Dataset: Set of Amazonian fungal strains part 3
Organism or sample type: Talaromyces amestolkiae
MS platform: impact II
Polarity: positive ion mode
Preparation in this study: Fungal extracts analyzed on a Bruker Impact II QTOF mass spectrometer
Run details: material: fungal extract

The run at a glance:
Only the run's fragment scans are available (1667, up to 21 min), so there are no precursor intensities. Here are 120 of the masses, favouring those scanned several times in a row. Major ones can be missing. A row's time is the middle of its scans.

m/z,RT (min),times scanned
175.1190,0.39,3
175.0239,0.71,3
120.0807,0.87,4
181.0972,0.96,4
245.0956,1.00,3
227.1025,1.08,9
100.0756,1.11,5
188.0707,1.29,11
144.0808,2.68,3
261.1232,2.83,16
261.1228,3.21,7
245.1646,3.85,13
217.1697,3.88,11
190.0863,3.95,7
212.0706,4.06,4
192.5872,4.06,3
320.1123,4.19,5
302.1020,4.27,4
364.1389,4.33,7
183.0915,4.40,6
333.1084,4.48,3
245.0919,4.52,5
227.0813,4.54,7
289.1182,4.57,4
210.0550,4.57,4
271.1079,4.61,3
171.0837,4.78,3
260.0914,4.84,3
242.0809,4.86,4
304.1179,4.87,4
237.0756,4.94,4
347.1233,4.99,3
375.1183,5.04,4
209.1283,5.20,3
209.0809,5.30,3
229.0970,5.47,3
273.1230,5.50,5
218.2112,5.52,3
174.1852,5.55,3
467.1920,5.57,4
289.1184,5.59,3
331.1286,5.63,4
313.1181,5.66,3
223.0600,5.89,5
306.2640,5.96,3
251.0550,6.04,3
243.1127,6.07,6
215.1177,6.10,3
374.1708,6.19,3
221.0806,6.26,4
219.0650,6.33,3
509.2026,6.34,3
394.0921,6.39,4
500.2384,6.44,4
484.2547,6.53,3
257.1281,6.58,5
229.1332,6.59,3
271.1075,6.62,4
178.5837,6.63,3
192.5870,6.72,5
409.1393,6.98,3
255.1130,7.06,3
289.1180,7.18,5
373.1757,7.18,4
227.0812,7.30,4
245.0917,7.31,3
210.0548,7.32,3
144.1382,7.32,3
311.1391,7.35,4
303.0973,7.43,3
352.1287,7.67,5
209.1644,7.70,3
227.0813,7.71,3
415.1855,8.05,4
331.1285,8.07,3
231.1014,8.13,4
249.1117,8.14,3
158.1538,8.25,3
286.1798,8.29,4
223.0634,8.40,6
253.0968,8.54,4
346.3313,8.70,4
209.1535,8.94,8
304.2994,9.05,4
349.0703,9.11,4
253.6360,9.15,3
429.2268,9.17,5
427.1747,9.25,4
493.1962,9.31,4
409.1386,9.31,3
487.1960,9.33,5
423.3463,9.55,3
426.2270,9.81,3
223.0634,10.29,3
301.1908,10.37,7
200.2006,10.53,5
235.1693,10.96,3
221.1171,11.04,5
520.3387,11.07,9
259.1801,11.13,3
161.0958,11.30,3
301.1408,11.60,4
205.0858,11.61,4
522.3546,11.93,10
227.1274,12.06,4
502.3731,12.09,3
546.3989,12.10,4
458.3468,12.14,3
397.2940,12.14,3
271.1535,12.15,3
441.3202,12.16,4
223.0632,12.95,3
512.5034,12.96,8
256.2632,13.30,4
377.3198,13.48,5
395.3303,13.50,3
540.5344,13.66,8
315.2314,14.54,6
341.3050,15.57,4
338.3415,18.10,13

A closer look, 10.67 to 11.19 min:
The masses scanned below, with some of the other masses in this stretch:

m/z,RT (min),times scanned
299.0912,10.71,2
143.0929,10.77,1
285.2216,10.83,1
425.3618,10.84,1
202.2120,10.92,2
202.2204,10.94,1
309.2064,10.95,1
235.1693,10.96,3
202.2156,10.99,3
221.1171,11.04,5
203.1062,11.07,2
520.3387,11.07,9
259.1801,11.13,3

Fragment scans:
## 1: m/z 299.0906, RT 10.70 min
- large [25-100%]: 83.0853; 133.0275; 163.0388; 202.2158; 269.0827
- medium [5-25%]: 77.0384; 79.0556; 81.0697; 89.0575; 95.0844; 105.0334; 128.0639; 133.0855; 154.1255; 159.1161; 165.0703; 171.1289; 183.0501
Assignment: Best ion formula, uncertain: C17H15O5+.

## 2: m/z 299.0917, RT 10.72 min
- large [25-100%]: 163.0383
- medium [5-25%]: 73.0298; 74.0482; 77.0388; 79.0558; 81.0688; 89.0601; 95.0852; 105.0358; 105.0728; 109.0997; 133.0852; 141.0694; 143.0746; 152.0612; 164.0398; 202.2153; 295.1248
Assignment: Best ion formula, uncertain: C17H15O5+.

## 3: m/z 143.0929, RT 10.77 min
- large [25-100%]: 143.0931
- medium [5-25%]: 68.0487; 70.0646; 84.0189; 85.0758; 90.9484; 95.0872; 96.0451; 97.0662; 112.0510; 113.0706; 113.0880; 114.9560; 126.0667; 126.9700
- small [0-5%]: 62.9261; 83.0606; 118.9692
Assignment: Best ion formula, uncertain: C5H11N4O+.

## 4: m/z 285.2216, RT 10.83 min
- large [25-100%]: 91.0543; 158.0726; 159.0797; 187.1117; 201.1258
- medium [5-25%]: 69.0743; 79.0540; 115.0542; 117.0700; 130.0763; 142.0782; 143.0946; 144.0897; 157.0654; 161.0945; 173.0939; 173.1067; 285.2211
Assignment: Best ion formula, uncertain: C20H29O+.
Fragment ions:
- 285.2211 C20H29O+ (precursor)
- 187.1117 C13H15O+ (C7H14 lost)
- 159.0797 C11H11O+ (C9H18 lost)
- 158.0726 C11H10O+•
- 157.0654 C11H9O+ (C9H20 lost)
- 142.0782 C11H10+•
- 117.0700 C9H9+ (C11H20O lost)
- 115.0542 C9H7+ (C11H22O lost)
- 91.0543 C7H7+ (C13H22O lost)
- 79.0540 C6H7+

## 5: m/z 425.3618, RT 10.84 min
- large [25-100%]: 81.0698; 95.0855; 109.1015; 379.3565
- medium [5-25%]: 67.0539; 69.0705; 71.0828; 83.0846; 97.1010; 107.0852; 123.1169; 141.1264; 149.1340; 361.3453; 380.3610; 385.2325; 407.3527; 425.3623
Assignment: C26H49O4+; most likely C26H48O4 as [M+H]+. No structure assigned.
Fragment ions:
- 425.3623 C26H49O4+ (precursor)
- 407.3527 C26H47O3+ (H2O lost)
- 379.3565 C25H47O2+ (CH2O2 lost)
- 361.3453 C25H45O+ (CH2O2 + H2O lost)
- 123.1169 C9H15+
- 109.1015 C8H13+
- 107.0852 C8H11+
- 97.1010 C7H13+
- 95.0855 C7H11+
- 83.0846 C6H11+
- 81.0698 C6H9+
- 69.0705 C5H9+
- 67.0539 C5H7+

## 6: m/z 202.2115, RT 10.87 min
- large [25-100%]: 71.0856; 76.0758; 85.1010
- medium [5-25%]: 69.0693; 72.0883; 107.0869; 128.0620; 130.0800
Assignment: No confident match or formula.

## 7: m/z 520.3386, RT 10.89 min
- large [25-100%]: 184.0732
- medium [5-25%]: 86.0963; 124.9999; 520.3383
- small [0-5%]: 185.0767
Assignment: Likely the lipid LPC 18:2 (C26H50NO7P, [M+H]+).
Fragment ions:
- 520.3383 C26H51NO7P+ (precursor)
- 184.0732 C5H15NO4P+
- 124.9999 C2H6O4P+
- 86.0963 C5H12N+

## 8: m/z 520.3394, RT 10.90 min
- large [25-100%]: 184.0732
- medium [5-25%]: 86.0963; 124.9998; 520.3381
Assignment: Likely the lipid LPC 18:2 (C26H50NO7P, [M+H]+).
Fragment ions:
- 520.3381 C26H51NO7P+ (precursor)
- 184.0732 C5H15NO4P+
- 124.9998 C2H6O4P+
- 86.0963 C5H12N+

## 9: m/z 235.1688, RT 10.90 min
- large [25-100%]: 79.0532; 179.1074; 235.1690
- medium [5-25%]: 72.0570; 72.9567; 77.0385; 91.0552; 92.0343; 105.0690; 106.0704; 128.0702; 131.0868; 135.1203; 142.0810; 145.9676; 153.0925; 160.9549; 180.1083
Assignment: C15H23O2+; most likely C15H22O2 as [M+H]+. No structure assigned.
Fragment ions:
- 235.1690 C15H23O2+ (precursor)
- 179.1074 C11H15O2+ (C4H8 lost)
- 105.0690 C8H9+ (C7H14O2 lost)
- 91.0552 C7H7+ (C8H16O2 lost)
- 77.0385 C6H5+ (C9H18O2 lost)

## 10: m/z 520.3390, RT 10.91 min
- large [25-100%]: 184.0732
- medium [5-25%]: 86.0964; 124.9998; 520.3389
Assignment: Likely the lipid LPC 18:2 (C26H50NO7P, [M+H]+).
Fragment ions:
- 520.3389 C26H51NO7P+ (precursor)
- 184.0732 C5H15NO4P+
- 124.9998 C2H6O4P+
- 86.0964 C5H12N+

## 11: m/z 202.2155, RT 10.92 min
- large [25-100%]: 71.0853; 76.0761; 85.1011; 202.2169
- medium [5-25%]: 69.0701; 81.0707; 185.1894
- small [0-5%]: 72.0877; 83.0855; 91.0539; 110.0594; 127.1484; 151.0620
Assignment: C12H28NO+; most likely C12H27NO as [M+H]+. No structure assigned.
Fragment ions:
- 202.2169 C12H28NO+ (precursor)
- 185.1894 C12H25O+ (NH3 lost)
- 127.1484 C9H19+ (C3H9NO lost)
- 85.1011 C6H13+ (C6H15NO lost)
- 83.0855 C6H11+
- 81.0707 C6H9+
- 76.0761 C3H10NO+ (C9H18 lost)
- 71.0853 C5H11+ (C7H17NO lost)
- 69.0701 C5H9+

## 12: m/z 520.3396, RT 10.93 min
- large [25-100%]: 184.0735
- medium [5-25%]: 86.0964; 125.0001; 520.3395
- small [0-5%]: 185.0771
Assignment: Likely the lipid LPC 18:2 (C26H50NO7P, [M+H]+).
Fragment ions:
- 520.3395 C26H51NO7P+ (precursor)
- 184.0735 C5H15NO4P+
- 125.0001 C2H6O4P+
- 86.0964 C5H12N+

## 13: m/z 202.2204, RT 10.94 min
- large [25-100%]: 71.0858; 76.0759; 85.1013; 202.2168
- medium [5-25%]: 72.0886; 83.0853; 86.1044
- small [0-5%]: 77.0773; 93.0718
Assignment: Unassigned.

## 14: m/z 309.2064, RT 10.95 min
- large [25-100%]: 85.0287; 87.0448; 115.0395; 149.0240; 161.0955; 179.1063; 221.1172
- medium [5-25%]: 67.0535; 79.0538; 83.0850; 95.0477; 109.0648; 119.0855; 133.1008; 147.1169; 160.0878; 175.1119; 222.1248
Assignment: Best ion formula, uncertain: C18H29O4+.
Fragment ions:
- 222.1248 C13H18O3+•
- 221.1172 C13H17O3+ (C5H12O lost)
- 179.1063 C11H15O2+ (C7H14O2 lost)
- 175.1119 C12H15O+ (C6H14O3 lost)
- 161.0955 C11H13O+ (C7H16O3 lost)
- 160.0878 C11H12O+•
- 149.0240 C8H5O3+
- 147.1169 C11H15+ (C7H14O4 lost)
- 133.1008 C10H13+ (C8H16O4 lost)
- 119.0855 C9H11+ (C9H18O4 lost)
- 115.0395 C5H7O3+ (C13H22O lost)
- 109.0648 C7H9O+
- 87.0448 C4H7O2+
- 85.0287 C4H5O2+
- 83.0850 C6H11+
- 79.0538 C6H7+
- 67.0535 C5H7+

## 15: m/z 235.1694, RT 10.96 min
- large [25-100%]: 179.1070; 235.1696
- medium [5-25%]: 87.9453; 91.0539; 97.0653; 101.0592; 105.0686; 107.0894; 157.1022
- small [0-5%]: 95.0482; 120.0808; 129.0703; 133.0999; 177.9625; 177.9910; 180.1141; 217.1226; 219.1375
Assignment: C15H23O2+; most likely C15H22O2 as [M+H]+. No structure assigned.
Fragment ions:
- 235.1696 C15H23O2+ (precursor)
- 219.1375 C14H19O2+ (CH4 lost)
- 179.1070 C11H15O2+ (C4H8 lost)
- 157.1022 C12H13+
- 129.0703 C10H9+
- 101.0592 C5H9O2+ (C10H14 lost)
- 97.0653 C6H9O+ (C9H14O lost)
- 91.0539 C7H7+ (C8H16O2 lost)

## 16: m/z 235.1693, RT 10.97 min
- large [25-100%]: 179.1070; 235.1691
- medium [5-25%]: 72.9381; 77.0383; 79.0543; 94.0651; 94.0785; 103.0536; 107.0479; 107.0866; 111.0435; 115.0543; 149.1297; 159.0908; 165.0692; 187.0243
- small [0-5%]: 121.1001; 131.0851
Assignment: Ion formula C15H23O2+; adduct and structure open.
Fragment ions:
- 235.1691 C15H23O2+ (precursor)
- 179.1070 C11H15O2+ (C4H8 lost)
- 131.0851 C10H11+ (C5H12O2 lost)
- 115.0543 C9H7+
- 111.0435 C6H7O2+ (C9H16 lost)
- 107.0866 C8H11+ (C7H12O2 lost)
- 103.0536 C8H7+ (C7H16O2 lost)
- 79.0543 C6H7+ (C9H16O2 lost)
- 77.0383 C6H5+ (C9H18O2 lost)

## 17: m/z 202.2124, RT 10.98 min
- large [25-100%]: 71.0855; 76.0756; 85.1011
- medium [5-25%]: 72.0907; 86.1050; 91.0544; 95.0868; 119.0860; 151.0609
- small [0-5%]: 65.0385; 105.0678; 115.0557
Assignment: Not annotated.

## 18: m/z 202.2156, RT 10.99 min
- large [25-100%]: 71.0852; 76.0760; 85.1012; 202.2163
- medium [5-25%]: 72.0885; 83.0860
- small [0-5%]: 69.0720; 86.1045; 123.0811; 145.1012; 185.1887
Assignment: C12H28NO+; most likely C12H27NO as [M+H]+. No structure assigned.
Fragment ions:
- 202.2163 C12H28NO+ (precursor)
- 85.1012 C6H13+ (C6H15NO lost)
- 83.0860 C6H11+
- 76.0760 C3H10NO+ (C9H18 lost)
- 71.0852 C5H11+ (C7H17NO lost)

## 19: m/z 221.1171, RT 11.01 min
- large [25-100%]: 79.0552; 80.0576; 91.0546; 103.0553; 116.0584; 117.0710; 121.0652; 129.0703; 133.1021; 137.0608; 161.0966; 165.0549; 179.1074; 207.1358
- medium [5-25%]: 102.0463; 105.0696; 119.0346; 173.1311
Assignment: Neutral losses: C2H2O to 179.1074, C4H8 to 165.0549, C2H4O2 to 161.0966. Fragments with one fitting formula: 129.0703 C10H9+, 121.0652 C8H9O+, 105.0696 C8H9+, 91.0546 C7H7+. Commonly read as 91.0546 (benzyl or tropylium), though other structures fit.

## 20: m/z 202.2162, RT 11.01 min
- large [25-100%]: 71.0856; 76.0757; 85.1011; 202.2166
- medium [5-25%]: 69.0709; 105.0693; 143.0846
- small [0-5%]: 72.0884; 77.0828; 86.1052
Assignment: C12H28NO+; most likely C12H27NO as [M+H]+. No structure assigned.
Fragment ions:
- 202.2166 C12H28NO+ (precursor)
- 85.1011 C6H13+ (C6H15NO lost)
- 76.0757 C3H10NO+ (C9H18 lost)
- 71.0856 C5H11+ (C7H17NO lost)
- 69.0709 C5H9+

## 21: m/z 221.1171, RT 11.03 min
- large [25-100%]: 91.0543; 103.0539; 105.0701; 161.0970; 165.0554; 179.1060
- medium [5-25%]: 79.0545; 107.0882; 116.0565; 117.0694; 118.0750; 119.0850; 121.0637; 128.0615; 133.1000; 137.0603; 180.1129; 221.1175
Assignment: Ion formula C13H17O3+; adduct and structure open.
Fragment ions:
- 221.1175 C13H17O3+ (precursor)
- 179.1060 C11H15O2+ (C2H2O lost)
- 165.0554 C9H9O3+ (C4H8 lost)
- 161.0970 C11H13O+ (C2H4O2 lost)
- 137.0603 C8H9O2+ (C5H8O lost)
- 128.0615 C10H8+•
- 119.0850 C9H11+ (C4H6O3 lost)
- 117.0694 C9H9+ (C4H8O3 lost)
- 105.0701 C8H9+ (C5H8O3 lost)
- 103.0539 C8H7+ (C5H10O3 lost)
- 91.0543 C7H7+ (C6H10O3 lost)
- 79.0545 C6H7+ (C7H10O3 lost)

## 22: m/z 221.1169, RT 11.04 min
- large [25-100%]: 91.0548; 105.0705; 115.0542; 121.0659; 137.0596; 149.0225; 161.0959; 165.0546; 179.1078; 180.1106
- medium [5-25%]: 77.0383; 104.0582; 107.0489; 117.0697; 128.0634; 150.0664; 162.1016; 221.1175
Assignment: C13H17O3+; most likely C13H16O3 as [M+H]+. No structure assigned.
Fragment ions:
- 221.1175 C13H17O3+ (precursor)
- 179.1078 C11H15O2+ (C2H2O lost)
- 165.0546 C9H9O3+ (C4H8 lost)
- 161.0959 C11H13O+ (C2H4O2 lost)
- 149.0225 C8H5O3+ (C5H12 lost)
- 137.0596 C8H9O2+ (C5H8O lost)
- 117.0697 C9H9+ (C4H8O3 lost)
- 115.0542 C9H7+ (C4H10O3 lost)
- 107.0489 C7H7O+ (C6H10O2 lost)
- 105.0705 C8H9+ (C5H8O3 lost)
- 91.0548 C7H7+ (C6H10O3 lost)
- 77.0383 C6H5+ (C7H12O3 lost)

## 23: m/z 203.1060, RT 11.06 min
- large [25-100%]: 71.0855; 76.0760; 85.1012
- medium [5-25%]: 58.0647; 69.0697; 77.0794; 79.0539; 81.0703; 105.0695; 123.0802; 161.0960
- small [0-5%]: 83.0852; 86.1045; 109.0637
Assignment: Ion formula C13H15O2+; adduct and structure open. Another ion of the same compound would help confirm this.

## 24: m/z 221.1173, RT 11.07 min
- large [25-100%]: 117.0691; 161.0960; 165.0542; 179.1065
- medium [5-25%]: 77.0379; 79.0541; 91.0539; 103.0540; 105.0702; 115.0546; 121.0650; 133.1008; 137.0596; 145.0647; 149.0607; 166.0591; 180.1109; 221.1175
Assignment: C13H17O3+; most likely C13H16O3 as [M+H]+. No structure assigned.
Fragment ions:
- 221.1175 C13H17O3+ (precursor)
- 179.1065 C11H15O2+ (C2H2O lost)
- 165.0542 C9H9O3+ (C4H8 lost)
- 161.0960 C11H13O+ (C2H4O2 lost)
- 149.0607 C9H9O2+ (C4H8O lost)
- 145.0647 C10H9O+ (C3H8O2 lost)
- 137.0596 C8H9O2+ (C5H8O lost)
- 133.1008 C10H13+ (C3H4O3 lost)
- 121.0650 C8H9O+ (C5H8O2 lost)
- 117.0691 C9H9+ (C4H8O3 lost)
- 115.0546 C9H7+ (C4H10O3 lost)
- 105.0702 C8H9+ (C5H8O3 lost)
- 103.0540 C8H7+ (C5H10O3 lost)
- 91.0539 C7H7+ (C6H10O3 lost)
- 79.0541 C6H7+ (C7H10O3 lost)
- 77.0379 C6H5+ (C7H12O3 lost)

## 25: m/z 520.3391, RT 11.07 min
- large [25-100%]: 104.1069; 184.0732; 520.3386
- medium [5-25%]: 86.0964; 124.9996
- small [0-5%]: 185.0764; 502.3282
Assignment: [M+H]+ of LPC 18:2, C26H50NO7P (rule-based lipid annotation).
Fragment ions:
- 520.3386 C26H51NO7P+ (precursor)
- 502.3282 C26H49NO6P+ (H2O lost)
- 184.0732 C5H15NO4P+
- 124.9996 C2H6O4P+
- 104.1069 C5H14NO+
- 86.0964 C5H12N+

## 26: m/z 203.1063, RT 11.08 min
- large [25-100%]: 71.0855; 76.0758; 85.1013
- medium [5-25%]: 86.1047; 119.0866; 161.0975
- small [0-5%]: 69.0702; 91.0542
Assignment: Ion formula C13H15O2+; adduct and structure open. Another ion of the same compound would help confirm this.

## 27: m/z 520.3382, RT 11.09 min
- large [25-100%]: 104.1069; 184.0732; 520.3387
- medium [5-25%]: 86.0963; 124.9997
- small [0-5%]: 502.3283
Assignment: lysophosphatidylcholine; LPC 18:2; C26H50NO7P; [M+H]+.
Fragment ions:
- 520.3387 C26H51NO7P+ (precursor)
- 502.3283 C26H49NO6P+ (H2O lost)
- 184.0732 C5H15NO4P+
- 124.9997 C2H6O4P+
- 104.1069 C5H14NO+
- 86.0963 C5H12N+

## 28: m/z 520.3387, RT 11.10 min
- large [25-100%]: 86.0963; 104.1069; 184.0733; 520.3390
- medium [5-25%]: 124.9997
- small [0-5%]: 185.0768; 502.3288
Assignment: Fragments are those of a lysophosphatidylcholine. Mass fits LPC 18:2, C26H50NO7P, as [M+H]+. Double-bond position and branching are not determined.
Fragment ions:
- 520.3390 C26H51NO7P+ (precursor)
- 502.3288 C26H49NO6P+ (H2O lost)
- 184.0733 C5H15NO4P+
- 124.9997 C2H6O4P+
- 104.1069 C5H14NO+
- 86.0963 C5H12N+

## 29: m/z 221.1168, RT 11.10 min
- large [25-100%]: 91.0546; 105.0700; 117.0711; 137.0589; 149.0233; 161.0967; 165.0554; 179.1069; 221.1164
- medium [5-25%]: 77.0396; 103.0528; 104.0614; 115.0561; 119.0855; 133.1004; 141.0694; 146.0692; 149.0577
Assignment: C13H17O3+; most likely C13H16O3 as [M+H]+. No structure assigned.
Fragment ions:
- 221.1164 C13H17O3+ (precursor)
- 179.1069 C11H15O2+ (C2H2O lost)
- 165.0554 C9H9O3+ (C4H8 lost)
- 161.0967 C11H13O+ (C2H4O2 lost)
- 149.0233 C8H5O3+ (C5H12 lost)
- 141.0694 C11H9+
- 137.0589 C8H9O2+ (C5H8O lost)
- 133.1004 C10H13+ (C3H4O3 lost)
- 119.0855 C9H11+ (C4H6O3 lost)
- 105.0700 C8H9+ (C5H8O3 lost)
- 104.0614 C8H8+•
- 91.0546 C7H7+ (C6H10O3 lost)
- 77.0396 C6H5+ (C7H12O3 lost)

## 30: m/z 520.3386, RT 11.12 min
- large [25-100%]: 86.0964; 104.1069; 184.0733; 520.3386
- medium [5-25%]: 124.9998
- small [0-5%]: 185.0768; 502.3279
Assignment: lysophosphatidylcholine; LPC 18:2; C26H50NO7P; [M+H]+.
Fragment ions:
- 520.3386 C26H51NO7P+ (precursor)
- 502.3279 C26H49NO6P+ (H2O lost)
- 184.0733 C5H15NO4P+
- 124.9998 C2H6O4P+
- 104.1069 C5H14NO+
- 86.0964 C5H12N+

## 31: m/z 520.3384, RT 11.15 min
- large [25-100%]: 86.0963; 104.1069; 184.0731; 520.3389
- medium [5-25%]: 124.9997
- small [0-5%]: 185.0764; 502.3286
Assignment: Level 3: LPC 18:2 | C26H50NO7P | [M+H]+. Double-bond position and branching are not determined.
Fragment ions:
- 520.3389 C26H51NO7P+ (precursor)
- 502.3286 C26H49NO6P+ (H2O lost)
- 184.0731 C5H15NO4P+
- 124.9997 C2H6O4P+
- 104.1069 C5H14NO+
- 86.0963 C5H12N+

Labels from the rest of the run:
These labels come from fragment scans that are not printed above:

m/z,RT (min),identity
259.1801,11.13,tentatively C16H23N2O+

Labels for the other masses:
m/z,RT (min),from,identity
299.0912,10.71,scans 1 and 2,tentatively C17H15O5+
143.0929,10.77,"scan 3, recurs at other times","tentatively C5H11N4O+ (perhaps background, or a peak's tail)"
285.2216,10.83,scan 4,tentatively C20H29O+
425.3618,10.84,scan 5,probably C26H48O4 [M+H]+
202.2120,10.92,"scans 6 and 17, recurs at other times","no label (perhaps background, or a peak's tail)"
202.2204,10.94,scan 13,no label
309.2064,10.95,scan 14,tentatively C18H29O4+
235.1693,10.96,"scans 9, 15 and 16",probably C15H22O2 [M+H]+
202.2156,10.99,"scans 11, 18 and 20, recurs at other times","probably C12H27NO [M+H]+ (perhaps background, or a peak's tail)"
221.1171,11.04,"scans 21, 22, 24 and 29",probably C13H16O3 [M+H]+
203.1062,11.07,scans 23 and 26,probably C13H15O2+
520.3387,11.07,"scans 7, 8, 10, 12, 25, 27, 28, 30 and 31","likely LPC 18:2, C26H50NO7P [M+H]+"